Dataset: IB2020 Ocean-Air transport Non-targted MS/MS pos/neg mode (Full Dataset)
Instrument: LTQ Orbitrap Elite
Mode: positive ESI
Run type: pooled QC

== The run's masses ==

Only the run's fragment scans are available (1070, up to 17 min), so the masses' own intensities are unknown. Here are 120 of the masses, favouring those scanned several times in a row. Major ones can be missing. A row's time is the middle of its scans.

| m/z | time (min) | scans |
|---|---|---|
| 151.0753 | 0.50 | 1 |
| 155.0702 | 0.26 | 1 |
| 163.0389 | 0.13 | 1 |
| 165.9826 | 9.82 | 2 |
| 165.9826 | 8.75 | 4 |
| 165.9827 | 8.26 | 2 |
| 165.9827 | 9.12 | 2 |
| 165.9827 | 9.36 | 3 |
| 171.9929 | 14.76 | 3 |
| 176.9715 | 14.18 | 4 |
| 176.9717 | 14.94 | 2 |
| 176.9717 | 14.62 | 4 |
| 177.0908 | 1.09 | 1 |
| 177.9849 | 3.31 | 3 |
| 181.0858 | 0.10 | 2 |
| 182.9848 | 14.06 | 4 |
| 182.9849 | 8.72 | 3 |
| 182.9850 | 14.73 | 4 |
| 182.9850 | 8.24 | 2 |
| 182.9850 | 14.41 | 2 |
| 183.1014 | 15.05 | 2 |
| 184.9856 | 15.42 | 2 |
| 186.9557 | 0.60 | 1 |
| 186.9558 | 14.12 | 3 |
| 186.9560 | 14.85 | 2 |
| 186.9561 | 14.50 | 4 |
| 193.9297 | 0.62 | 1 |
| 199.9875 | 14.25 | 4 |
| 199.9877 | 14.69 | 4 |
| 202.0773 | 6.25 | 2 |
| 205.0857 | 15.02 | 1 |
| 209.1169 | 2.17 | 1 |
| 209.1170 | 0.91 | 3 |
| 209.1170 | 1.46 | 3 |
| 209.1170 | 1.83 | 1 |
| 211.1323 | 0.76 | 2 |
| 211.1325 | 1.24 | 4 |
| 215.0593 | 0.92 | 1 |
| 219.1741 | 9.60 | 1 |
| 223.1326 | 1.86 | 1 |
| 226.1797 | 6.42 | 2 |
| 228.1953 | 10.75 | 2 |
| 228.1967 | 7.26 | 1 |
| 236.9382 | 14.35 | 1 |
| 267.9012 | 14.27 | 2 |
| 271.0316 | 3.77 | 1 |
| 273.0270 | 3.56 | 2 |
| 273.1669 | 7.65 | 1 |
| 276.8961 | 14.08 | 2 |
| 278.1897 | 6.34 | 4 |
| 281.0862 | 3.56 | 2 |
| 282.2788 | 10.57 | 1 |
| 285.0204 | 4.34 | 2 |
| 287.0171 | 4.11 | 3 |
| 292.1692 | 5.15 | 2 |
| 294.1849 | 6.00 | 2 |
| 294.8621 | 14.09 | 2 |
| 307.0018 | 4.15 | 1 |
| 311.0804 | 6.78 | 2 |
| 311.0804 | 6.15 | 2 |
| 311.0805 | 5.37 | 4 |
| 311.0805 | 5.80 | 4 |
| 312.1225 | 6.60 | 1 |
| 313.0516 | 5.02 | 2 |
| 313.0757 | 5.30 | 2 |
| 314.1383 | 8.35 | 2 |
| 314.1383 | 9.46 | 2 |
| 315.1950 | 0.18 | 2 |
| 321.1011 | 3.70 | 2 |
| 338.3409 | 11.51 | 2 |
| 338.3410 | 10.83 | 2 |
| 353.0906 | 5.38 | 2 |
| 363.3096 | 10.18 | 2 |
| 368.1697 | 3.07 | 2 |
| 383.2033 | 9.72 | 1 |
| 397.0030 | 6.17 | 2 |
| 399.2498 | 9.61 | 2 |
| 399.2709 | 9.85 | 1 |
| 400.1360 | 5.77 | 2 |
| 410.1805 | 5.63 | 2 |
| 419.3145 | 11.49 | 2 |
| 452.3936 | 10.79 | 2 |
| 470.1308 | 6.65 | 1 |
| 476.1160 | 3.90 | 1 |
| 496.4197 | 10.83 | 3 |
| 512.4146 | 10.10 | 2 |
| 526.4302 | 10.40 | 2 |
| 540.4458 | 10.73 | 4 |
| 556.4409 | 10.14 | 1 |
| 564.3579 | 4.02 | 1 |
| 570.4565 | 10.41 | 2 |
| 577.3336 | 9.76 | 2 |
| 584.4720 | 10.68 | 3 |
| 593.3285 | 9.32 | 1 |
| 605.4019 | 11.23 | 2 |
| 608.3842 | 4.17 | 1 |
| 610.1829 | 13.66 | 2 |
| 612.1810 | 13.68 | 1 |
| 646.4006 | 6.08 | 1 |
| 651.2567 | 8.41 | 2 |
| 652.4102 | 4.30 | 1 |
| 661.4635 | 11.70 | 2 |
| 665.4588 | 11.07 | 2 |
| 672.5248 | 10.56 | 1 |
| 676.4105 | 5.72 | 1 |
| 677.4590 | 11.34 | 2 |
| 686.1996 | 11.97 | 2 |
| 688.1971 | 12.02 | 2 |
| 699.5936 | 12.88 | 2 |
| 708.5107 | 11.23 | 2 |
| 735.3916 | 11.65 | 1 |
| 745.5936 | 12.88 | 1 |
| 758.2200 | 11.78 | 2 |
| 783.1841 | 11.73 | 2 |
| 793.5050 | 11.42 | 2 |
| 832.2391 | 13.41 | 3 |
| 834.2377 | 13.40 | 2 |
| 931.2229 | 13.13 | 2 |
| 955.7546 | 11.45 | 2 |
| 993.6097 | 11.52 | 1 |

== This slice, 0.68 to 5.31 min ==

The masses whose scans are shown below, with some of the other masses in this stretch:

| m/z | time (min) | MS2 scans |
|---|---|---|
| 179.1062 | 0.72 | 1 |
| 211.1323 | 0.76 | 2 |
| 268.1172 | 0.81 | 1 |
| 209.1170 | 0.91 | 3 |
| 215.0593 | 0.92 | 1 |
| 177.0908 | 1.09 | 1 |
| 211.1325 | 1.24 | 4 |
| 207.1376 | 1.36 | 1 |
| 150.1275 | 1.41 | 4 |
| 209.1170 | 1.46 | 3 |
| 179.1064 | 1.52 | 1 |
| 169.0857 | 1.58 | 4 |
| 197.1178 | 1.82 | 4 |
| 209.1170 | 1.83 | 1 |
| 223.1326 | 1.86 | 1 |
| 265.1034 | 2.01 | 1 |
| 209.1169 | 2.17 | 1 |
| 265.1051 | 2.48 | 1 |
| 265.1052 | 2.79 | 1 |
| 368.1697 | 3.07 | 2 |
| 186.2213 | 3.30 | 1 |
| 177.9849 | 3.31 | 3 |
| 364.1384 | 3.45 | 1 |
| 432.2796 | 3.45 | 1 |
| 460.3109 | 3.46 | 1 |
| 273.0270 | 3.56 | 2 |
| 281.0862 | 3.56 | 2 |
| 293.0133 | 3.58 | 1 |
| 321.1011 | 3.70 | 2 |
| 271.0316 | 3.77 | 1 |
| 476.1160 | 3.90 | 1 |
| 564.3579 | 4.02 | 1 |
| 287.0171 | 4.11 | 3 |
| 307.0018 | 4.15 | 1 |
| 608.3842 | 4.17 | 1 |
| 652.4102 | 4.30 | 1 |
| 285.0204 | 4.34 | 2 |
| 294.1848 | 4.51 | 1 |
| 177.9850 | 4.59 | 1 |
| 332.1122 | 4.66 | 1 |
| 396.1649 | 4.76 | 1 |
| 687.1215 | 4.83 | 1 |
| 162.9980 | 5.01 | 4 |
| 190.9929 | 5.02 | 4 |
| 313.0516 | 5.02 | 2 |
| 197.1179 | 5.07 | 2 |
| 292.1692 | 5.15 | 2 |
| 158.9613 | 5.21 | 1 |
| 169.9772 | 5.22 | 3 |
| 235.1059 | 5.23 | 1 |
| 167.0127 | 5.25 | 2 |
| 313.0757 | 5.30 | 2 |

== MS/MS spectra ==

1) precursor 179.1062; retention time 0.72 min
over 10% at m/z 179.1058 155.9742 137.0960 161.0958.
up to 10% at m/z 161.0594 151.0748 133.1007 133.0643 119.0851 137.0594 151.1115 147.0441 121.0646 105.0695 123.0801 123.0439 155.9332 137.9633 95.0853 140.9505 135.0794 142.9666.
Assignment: Ion formula C11H15O2+; adduct and structure open.
Annotated peaks: m/z 95.0853 C7H11+ (C4H4O2 lost); m/z 105.0695 C8H9+ (C3H6O2 lost); m/z 119.0851 C9H11+ (C2H4O2 lost); m/z 121.0646 C8H9O+ (C3H6O lost); m/z 123.0439 C7H7O2+ (C4H8 lost); m/z 123.0801 C8H11O+ (C3H4O lost); m/z 133.0643 C9H9O+ (C2H6O lost); m/z 133.1007 C10H13+ (CH2O2 lost); m/z 135.0794 C9H11O+ (C2H4O lost); m/z 137.0594 C8H9O2+ (C3H6 lost); m/z 137.0960 C9H13O+ (C2H2O lost); m/z 151.0748 C9H11O2+ (C2H4 lost); m/z 151.1115 C10H15O+ (CO lost); m/z 161.0958 C11H13O+ (H2O lost); m/z 179.1058 C11H15O2+ (precursor)

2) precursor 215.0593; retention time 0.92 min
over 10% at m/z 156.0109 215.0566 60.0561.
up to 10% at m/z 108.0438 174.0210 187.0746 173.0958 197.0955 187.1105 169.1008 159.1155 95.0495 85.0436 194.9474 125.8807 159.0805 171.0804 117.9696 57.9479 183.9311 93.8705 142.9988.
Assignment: [M+H]+ of C7H10N4O2S, probably sulfaguanidine, N=C(N)NS(=O)(=O)c1ccc(N)cc1. Class: Benzene and substituted derivatives.
Chance of each structure for C7H10N4O2S [M+H]+: sulfaguanidine, N=C(N)NS(=O)(=O)c1ccc(N)cc1: 0.86; something else: 0.14
Annotated peaks: m/z 108.0438 C6H6NO+; m/z 156.0109 C6H6NO2S+ (*S(=O)(=O)c1ccc(N)cc1); m/z 215.0566 C7H11N4O2S+ (precursor)

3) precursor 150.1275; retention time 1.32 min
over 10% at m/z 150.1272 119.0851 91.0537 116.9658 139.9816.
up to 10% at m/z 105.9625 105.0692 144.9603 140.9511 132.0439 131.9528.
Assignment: Ion formula C10H16N+; adduct and structure open. Class: Benzene and substituted derivatives.
Annotated peaks: m/z 91.0537 C7H7+ (C3H9N lost); m/z 119.0851 C9H11+ (CH5N lost); m/z 150.1272 C10H16N+ (precursor)

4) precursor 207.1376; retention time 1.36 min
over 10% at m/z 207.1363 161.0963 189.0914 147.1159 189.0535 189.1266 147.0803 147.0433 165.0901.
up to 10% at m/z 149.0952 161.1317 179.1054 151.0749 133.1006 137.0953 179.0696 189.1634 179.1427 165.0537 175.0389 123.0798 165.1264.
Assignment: Ion formula C13H19O2+; adduct and structure open.
Annotated peaks: m/z 123.0798 C8H11O+ (C5H8O lost); m/z 133.1006 C10H13+ (C3H6O2 lost); m/z 137.0953 C9H13O+ (C4H6O lost); m/z 147.0803 C10H11O+ (C3H8O lost); m/z 147.1159 C11H15+ (C2H4O2 lost); m/z 149.0952 C10H13O+ (C3H6O lost); m/z 151.0749 C9H11O2+ (C4H8 lost); m/z 161.0963 C11H13O+ (C2H6O lost); m/z 161.1317 C12H17+ (CH2O2 lost); m/z 165.0901 C10H13O2+ (C3H6 lost); m/z 165.1264 C11H17O+ (C2H2O lost); m/z 179.1054 C11H15O2+ (C2H4 lost); m/z 179.1427 C12H19O+ (CO lost); m/z 189.1266 C13H17O+ (H2O lost); m/z 207.1363 C13H19O2+ (precursor)

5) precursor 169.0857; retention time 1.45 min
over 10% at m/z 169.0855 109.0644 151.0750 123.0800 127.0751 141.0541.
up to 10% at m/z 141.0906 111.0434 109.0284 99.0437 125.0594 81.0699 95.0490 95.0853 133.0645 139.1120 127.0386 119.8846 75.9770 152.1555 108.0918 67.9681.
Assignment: C9H13O3+; most likely C9H12O3 as [M+H]+. No structure assigned.
Chance of each structure for C9H12O3 [M+H]+: 3-methyl-2-(3-oxobutyl)-2H-furan-5-one, CC(=O)CCC1OC(=O)C=C1C: 0.13; 3,5-dimethyl-5-(2-oxopropyl)furan-2-one, CC(=O)CC1(C)C=C(C)C(=O)O1: 0.04; 8-oxaspiro[4.5]decane-7,9-dione, O=C1CC2(CCCC2)CC(=O)O1: 0.03; something else: 0.80
Annotated peaks: m/z 81.0699 C6H9+ (C3H4O3 lost); m/z 95.0490 C6H7O+ (C3H6O2 lost); m/z 95.0853 C7H11+ (C2H2O3 lost); m/z 99.0437 C5H7O2+ (C4H6O lost); m/z 109.0284 C6H5O2+ (C3H8O lost); m/z 109.0644 C7H9O+ (C2H4O2 lost); m/z 111.0434 C6H7O2+ (C3H6O lost); m/z 123.0800 C8H11O+ (CH2O2 lost); m/z 125.0594 C7H9O2+ (C2H4O lost); m/z 127.0386 C6H7O3+ (C3H6 lost); m/z 127.0751 C7H11O2+ (C2H2O lost); m/z 133.0645 C9H9O+ (2 H2O lost); m/z 141.0541 C7H9O3+ (C2H4 lost); m/z 141.0906 C8H13O2+ (CO lost); m/z 151.0750 C9H11O2+ (H2O lost); m/z 169.0855 C9H13O3+ (precursor)

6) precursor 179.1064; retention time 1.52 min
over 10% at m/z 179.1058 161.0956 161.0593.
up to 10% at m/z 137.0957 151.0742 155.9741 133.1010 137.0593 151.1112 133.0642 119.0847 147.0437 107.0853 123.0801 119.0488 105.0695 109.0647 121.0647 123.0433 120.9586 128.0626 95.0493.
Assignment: Ion formula C11H15O2+; adduct and structure open.
Annotated peaks: m/z 95.0493 C6H7O+ (C5H8O lost); m/z 105.0695 C8H9+ (C3H6O2 lost); m/z 107.0853 C8H11+ (C3H4O2 lost); m/z 109.0647 C7H9O+ (C4H6O lost); m/z 119.0488 C8H7O+ (C3H8O lost); m/z 119.0847 C9H11+ (C2H4O2 lost); m/z 121.0647 C8H9O+ (C3H6O lost); m/z 123.0433 C7H7O2+ (C4H8 lost); m/z 123.0801 C8H11O+ (C3H4O lost); m/z 128.0626 C10H8+•; m/z 133.0642 C9H9O+ (C2H6O lost); m/z 133.1010 C10H13+ (CH2O2 lost); m/z 137.0593 C8H9O2+ (C3H6 lost); m/z 137.0957 C9H13O+ (C2H2O lost); m/z 151.0742 C9H11O2+ (C2H4 lost); m/z 151.1112 C10H15O+ (CO lost); m/z 161.0956 C11H13O+ (H2O lost); m/z 179.1058 C11H15O2+ (precursor)

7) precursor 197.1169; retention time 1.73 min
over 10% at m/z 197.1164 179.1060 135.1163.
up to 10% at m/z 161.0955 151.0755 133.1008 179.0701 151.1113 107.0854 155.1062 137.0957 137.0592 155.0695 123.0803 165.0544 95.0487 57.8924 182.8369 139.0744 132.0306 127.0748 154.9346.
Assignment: Tentative: Loliolide (C11H16O3, [M+H]+), CC1(C)CC(O)CC2(C)OC(=O)C=C12, or a close isomer. Compound class: Benzofurans.
Annotated peaks: m/z 95.0487 C6H7O+; m/z 107.0854 C8H11+ (C3H6O3 lost); m/z 123.0803 C8H11O+ (C3H6O2 lost); m/z 133.1008 C10H13+ (CH2O2 + H2O lost); m/z 135.1163 C10H15+ (CH2O3 lost); m/z 137.0592 C8H9O2+ (C3H8O lost); m/z 137.0957 C9H13O+ (C2H4O2 lost); m/z 151.0755 C9H11O2+ (C2H6O lost); m/z 151.1113 C10H15O+ (CH2O2 lost); m/z 161.0955 C11H13O+ (2 H2O lost); m/z 179.1060 C11H15O2+ (H2O lost); m/z 197.1164 C11H17O3+ (precursor)

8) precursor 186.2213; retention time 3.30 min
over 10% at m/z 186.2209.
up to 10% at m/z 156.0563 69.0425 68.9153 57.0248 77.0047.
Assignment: Tentative composition C12H28N+.

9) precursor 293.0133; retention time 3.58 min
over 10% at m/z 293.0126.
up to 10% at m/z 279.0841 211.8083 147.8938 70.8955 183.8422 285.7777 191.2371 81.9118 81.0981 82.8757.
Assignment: Ion formula C9H10N4NaO2S2+; adduct and structure open. This ion alone may not settle the call.

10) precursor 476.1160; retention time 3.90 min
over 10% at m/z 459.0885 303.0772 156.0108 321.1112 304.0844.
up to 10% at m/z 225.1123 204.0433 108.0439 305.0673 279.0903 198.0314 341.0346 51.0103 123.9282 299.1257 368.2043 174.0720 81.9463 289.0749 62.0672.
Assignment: C19H22N7O4S2+; most likely C19H21N7O4S2 as [M+H]+. No structure assigned. Class: Benzene and substituted derivatives.
Chance of each structure for C19H21N7O4S2 [M+H]+: Cc1cc(C)nc(NS(=O)(=O)c2ccc(NC(N)=NS(=O)(=O)c3ccc(N)cc3)cc2)n1 (in silico): 0.20; something else: 0.80
Annotated peaks: m/z 108.0439 C6H6NO+; m/z 156.0108 C6H6NO2S+; m/z 198.0314 C7H8N3O2S+; m/z 279.0903 C12H15N4O2S+; m/z 321.1112 C13H17N6O2S+; m/z 459.0885 C19H19N6O4S2+ (NH3 lost)

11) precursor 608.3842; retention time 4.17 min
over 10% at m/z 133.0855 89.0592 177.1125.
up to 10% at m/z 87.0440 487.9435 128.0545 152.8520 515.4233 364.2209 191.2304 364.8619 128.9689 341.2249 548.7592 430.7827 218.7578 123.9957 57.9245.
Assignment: [M+NH4]+ of C26H54O14, probably HO-PEG13-OH, OCCOCCOCCOCCOCCOCCOCCOCCOCCOCCOCCOCCOCCO. Class: Organooxygen compounds. A better scan would help confirm this.
Chance of each structure for C26H54O14 [M+NH4]+: HO-PEG13-OH, OCCOCCOCCOCCOCCOCCOCCOCCOCCOCCOCCOCCOCCO: 0.79; something else: 0.21
Annotated peaks: m/z 87.0440 C4H7O2+; m/z 89.0592 C4H9O2+ (*CCOCCO); m/z 133.0855 C6H13O3+ (*CCOCCOCCO); m/z 177.1125 C8H17O4+ (*CCOCCOCCOCCO)

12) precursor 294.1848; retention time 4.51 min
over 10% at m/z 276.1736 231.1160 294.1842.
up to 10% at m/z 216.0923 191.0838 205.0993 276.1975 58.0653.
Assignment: C20H24NO+; most likely C20H23NO as [M+H]+. No structure assigned. Class: Dibenzocycloheptenes.
Chance of each structure for C20H23NO [M+H]+: E-10-Hydroxyamitriptyline, CN(C)CCC=C1c2ccccc2CC(O)c2ccccc21: 0.49; CN(C)CCCC1(O)c2ccccc2C=Cc2ccccc21: 0.15; CN(C)CCCC1(O)C=c2ccccc2=Cc2ccccc21: 0.10; something else: 0.26
Annotated peaks: m/z 231.1160 C18H15+; m/z 276.1736 C20H22N+ (H2O lost); m/z 294.1842 C20H24NO+ (precursor)

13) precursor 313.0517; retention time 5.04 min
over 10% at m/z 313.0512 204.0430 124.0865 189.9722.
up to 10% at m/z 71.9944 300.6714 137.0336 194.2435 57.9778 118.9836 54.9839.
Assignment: [M+H]+ of C12H13ClN4O2S; best candidate, uncertain: Cc1cc(C)nc(NS(=O)(=O)c2ccc(N)c(Cl)c2)n1. Class: Benzene and substituted derivatives.
Chance of each structure for C12H13ClN4O2S [M+H]+: Cc1cc(C)nc(NS(=O)(=O)c2ccc(N)c(Cl)c2)n1: 0.52; Cc1cc(C)nc(NS(=O)(=O)c2ccc(N)cc2Cl)n1: 0.16; Cc1cc(C)nc(NS(=O)(=O)c2ccc(NCl)cc2)n1: 0.04; something else: 0.28
Annotated peaks: m/z 124.0865 C6H10N3+; m/z 137.0336 C6H5N2O2+; m/z 189.9722 C6H5ClNO2S+; m/z 204.0430 C11H9ClN2+•; m/z 313.0512 C12H14ClN4O2S+ (precursor)

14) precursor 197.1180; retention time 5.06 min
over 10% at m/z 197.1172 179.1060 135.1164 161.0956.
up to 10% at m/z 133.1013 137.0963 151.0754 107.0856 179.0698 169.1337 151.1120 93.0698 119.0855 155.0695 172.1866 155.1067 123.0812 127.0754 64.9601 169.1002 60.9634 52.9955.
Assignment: [M+H]+ of C11H16O3; probably Loliolide, CC1(C)CC(O)CC2(C)OC(=O)C=C12 or a near isomer. Class: Benzofurans.
Chance of each structure for C11H16O3 [M+H]+: Loliolide, CC1(C)CC(O)CC2(C)OC(=O)C=C12: 0.43; something else: 0.57
Annotated peaks: m/z 93.0698 C7H9+; m/z 107.0856 C8H11+ (C3H6O3 lost); m/z 119.0855 C9H11+ (C2H6O3 lost); m/z 123.0812 C8H11O+ (C3H6O2 lost); m/z 127.0754 C7H11O2+ (C4H6O lost); m/z 133.1013 C10H13+ (CH2O2 + H2O lost); m/z 135.1164 C10H15+ (CH2O3 lost); m/z 137.0963 C9H13O+ (C2H4O2 lost); m/z 151.0754 C9H11O2+ (C2H6O lost); m/z 151.1120 C10H15O+ (CH2O2 lost); m/z 155.0695 C8H11O3+ (C3H6 lost); m/z 155.1067 C9H15O2+ (C2H2O lost); m/z 161.0956 C11H13O+ (2 H2O lost); m/z 179.1060 C11H15O2+ (H2O lost); m/z 197.1172 C11H17O3+ (precursor)

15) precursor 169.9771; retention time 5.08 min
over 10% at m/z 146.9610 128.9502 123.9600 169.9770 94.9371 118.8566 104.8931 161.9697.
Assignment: Likely inorganic or metal-containing ion. A better scan would help confirm this.

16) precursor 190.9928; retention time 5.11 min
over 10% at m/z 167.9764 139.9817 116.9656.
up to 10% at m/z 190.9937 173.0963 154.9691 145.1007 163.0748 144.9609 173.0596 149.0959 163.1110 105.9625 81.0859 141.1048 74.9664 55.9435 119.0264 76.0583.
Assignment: Likely inorganic or metal-containing ion.

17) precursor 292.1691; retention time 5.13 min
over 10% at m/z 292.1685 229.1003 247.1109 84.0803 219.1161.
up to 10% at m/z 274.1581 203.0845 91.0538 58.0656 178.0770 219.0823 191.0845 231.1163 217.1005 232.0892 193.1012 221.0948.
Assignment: C20H22NO+; most likely C20H21NO as [M+H]+. No structure assigned. Class: Dibenzocycloheptenes.
Chance of each structure for C20H21NO [M+H]+: CN(C)CCC=C1c2ccccc2C2OC2c2ccccc21: 0.24; CN(C)CCC=C1c2ccccc2CC(=O)c2ccccc21 (in silico): 0.14; something else: 0.62
Annotated peaks: m/z 58.0656 C3H8N+; m/z 84.0803 C5H10N+; m/z 91.0538 C7H7+; m/z 178.0770 C14H10+•; m/z 191.0845 C15H11+; m/z 193.1012 C15H13+ (C5H9NO lost); m/z 203.0845 C16H11+ (C4H11NO lost); m/z 217.1005 C17H13+ (C3H9NO lost); m/z 219.1161 C17H15+ (C3H7NO lost); m/z 229.1003 C18H13+; m/z 231.1163 C18H15+ (C2H7NO lost); m/z 247.1109 C18H15O+ (C2H7N lost); m/z 274.1581 C20H20N+ (H2O lost); m/z 292.1685 C20H22NO+ (precursor)

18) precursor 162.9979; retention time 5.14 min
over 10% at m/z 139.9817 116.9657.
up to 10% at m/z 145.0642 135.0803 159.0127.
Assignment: Likely inorganic or metal-containing ion.

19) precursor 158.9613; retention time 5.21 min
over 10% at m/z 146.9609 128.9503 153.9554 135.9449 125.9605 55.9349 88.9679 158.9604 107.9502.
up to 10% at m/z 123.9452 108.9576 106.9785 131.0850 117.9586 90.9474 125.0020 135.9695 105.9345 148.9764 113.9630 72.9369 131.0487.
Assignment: Likely inorganic or metal-containing ion.

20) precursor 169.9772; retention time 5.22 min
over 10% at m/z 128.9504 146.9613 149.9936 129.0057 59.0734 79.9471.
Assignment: Likely inorganic or metal-containing ion. A better scan would help confirm this.

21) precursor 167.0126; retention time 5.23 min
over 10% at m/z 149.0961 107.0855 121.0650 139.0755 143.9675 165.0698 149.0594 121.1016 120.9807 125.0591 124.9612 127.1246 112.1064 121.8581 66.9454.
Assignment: Likely inorganic or metal-containing ion. A better scan would help confirm this.

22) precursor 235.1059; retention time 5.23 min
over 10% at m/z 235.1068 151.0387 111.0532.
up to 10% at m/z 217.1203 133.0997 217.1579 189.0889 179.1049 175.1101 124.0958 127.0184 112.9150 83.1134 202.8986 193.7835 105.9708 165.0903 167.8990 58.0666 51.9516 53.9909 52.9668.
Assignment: C12H15N2O3+; most likely C12H14N2O3 as [M+H]+. No structure assigned. A better scan would help confirm this.
Annotated peaks: m/z 151.0387 C8H7O3+ (C4H8N2 lost); m/z 235.1068 C12H15N2O3+ (precursor)

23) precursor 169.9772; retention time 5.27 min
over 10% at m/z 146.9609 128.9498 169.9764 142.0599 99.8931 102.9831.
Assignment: Likely inorganic or metal-containing ion. A better scan would help confirm this.

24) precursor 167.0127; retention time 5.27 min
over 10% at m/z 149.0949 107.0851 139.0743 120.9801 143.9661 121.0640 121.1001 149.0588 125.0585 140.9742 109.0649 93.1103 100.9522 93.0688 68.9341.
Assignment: Likely inorganic or metal-containing ion. A better scan would help confirm this.

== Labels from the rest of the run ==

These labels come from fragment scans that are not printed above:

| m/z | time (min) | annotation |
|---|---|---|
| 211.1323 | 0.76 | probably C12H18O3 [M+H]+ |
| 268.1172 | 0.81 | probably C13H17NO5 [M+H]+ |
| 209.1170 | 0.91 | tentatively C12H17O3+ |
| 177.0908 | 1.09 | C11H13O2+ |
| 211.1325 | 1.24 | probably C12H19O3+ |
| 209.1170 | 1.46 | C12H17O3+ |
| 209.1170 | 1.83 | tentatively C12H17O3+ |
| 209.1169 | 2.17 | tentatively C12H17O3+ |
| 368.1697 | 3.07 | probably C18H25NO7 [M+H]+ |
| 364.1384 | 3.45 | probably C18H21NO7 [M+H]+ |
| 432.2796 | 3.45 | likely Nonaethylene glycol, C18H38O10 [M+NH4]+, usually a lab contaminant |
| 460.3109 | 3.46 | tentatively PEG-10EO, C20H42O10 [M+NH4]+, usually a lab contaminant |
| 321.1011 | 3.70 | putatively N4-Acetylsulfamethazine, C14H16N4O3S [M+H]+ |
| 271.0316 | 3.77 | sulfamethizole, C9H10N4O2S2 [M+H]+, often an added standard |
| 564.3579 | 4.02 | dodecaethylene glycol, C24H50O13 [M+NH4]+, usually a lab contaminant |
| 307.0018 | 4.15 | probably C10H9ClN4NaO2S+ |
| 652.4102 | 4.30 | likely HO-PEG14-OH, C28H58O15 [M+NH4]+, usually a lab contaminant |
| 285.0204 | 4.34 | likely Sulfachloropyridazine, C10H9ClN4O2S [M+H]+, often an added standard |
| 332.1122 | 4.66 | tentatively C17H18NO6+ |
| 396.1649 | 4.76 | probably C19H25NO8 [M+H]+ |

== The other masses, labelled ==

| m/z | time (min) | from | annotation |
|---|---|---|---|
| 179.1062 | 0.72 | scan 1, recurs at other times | C11H15O2+ (perhaps background, or a peak's tail) |
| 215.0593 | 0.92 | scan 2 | likely sulfaguanidine, C7H10N4O2S [M+H]+ |
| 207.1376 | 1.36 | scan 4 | C13H19O2+ |
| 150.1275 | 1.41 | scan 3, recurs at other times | C10H16N+ (perhaps background, or a peak's tail) |
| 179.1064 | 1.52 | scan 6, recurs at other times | C11H15O2+ (perhaps background, or a peak's tail) |
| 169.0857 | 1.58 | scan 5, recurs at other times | probably C9H12O3 [M+H]+ (perhaps background, or a peak's tail) |
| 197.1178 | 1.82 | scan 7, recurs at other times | tentatively Loliolide or an isomer, C11H16O3 [M+H]+ (perhaps background, or a peak's tail) |
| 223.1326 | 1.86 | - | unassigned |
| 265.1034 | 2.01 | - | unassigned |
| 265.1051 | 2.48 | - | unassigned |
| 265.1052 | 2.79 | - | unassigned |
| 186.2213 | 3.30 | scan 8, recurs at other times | tentatively C12H28N+ (perhaps background, or a peak's tail) |
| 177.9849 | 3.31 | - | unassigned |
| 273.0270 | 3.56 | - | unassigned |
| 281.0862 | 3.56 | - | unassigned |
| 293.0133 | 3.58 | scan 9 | probably C9H10N4NaO2S2+ |
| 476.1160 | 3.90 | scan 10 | probably C19H21N7O4S2 [M+H]+ |
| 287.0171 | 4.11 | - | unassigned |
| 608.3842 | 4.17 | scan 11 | likely HO-PEG13-OH, C26H54O14 [M+NH4]+, usually a lab contaminant |
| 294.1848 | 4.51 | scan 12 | probably C20H23NO [M+H]+ |
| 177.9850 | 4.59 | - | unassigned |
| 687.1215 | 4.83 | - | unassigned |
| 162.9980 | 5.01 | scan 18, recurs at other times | probably an inorganic or metal-containing ion (perhaps background, or a peak's tail) |
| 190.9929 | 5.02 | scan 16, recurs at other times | probably an inorganic or metal-containing ion (perhaps background, or a peak's tail) |
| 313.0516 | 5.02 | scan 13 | tentatively Cc1cc(C)nc(NS(=O)(=O)c2ccc(N)c(Cl)c2)n1, C12H13ClN4O2S [M+H]+, often an added standard |
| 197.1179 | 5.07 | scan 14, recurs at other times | likely Loliolide or an isomer, C11H16O3 [M+H]+ (perhaps background, or a peak's tail) |
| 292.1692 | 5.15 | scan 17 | probably C20H21NO [M+H]+ |
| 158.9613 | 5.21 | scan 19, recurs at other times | probably an inorganic or metal-containing ion (perhaps background, or a peak's tail) |
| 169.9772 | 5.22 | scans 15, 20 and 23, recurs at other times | probably an inorganic or metal-containing ion (perhaps background, or a peak's tail) |
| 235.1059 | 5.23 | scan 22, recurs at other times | probably C12H14N2O3 [M+H]+ (perhaps background, or a peak's tail) |
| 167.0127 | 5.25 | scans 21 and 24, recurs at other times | probably an inorganic or metal-containing ion (perhaps background, or a peak's tail) |
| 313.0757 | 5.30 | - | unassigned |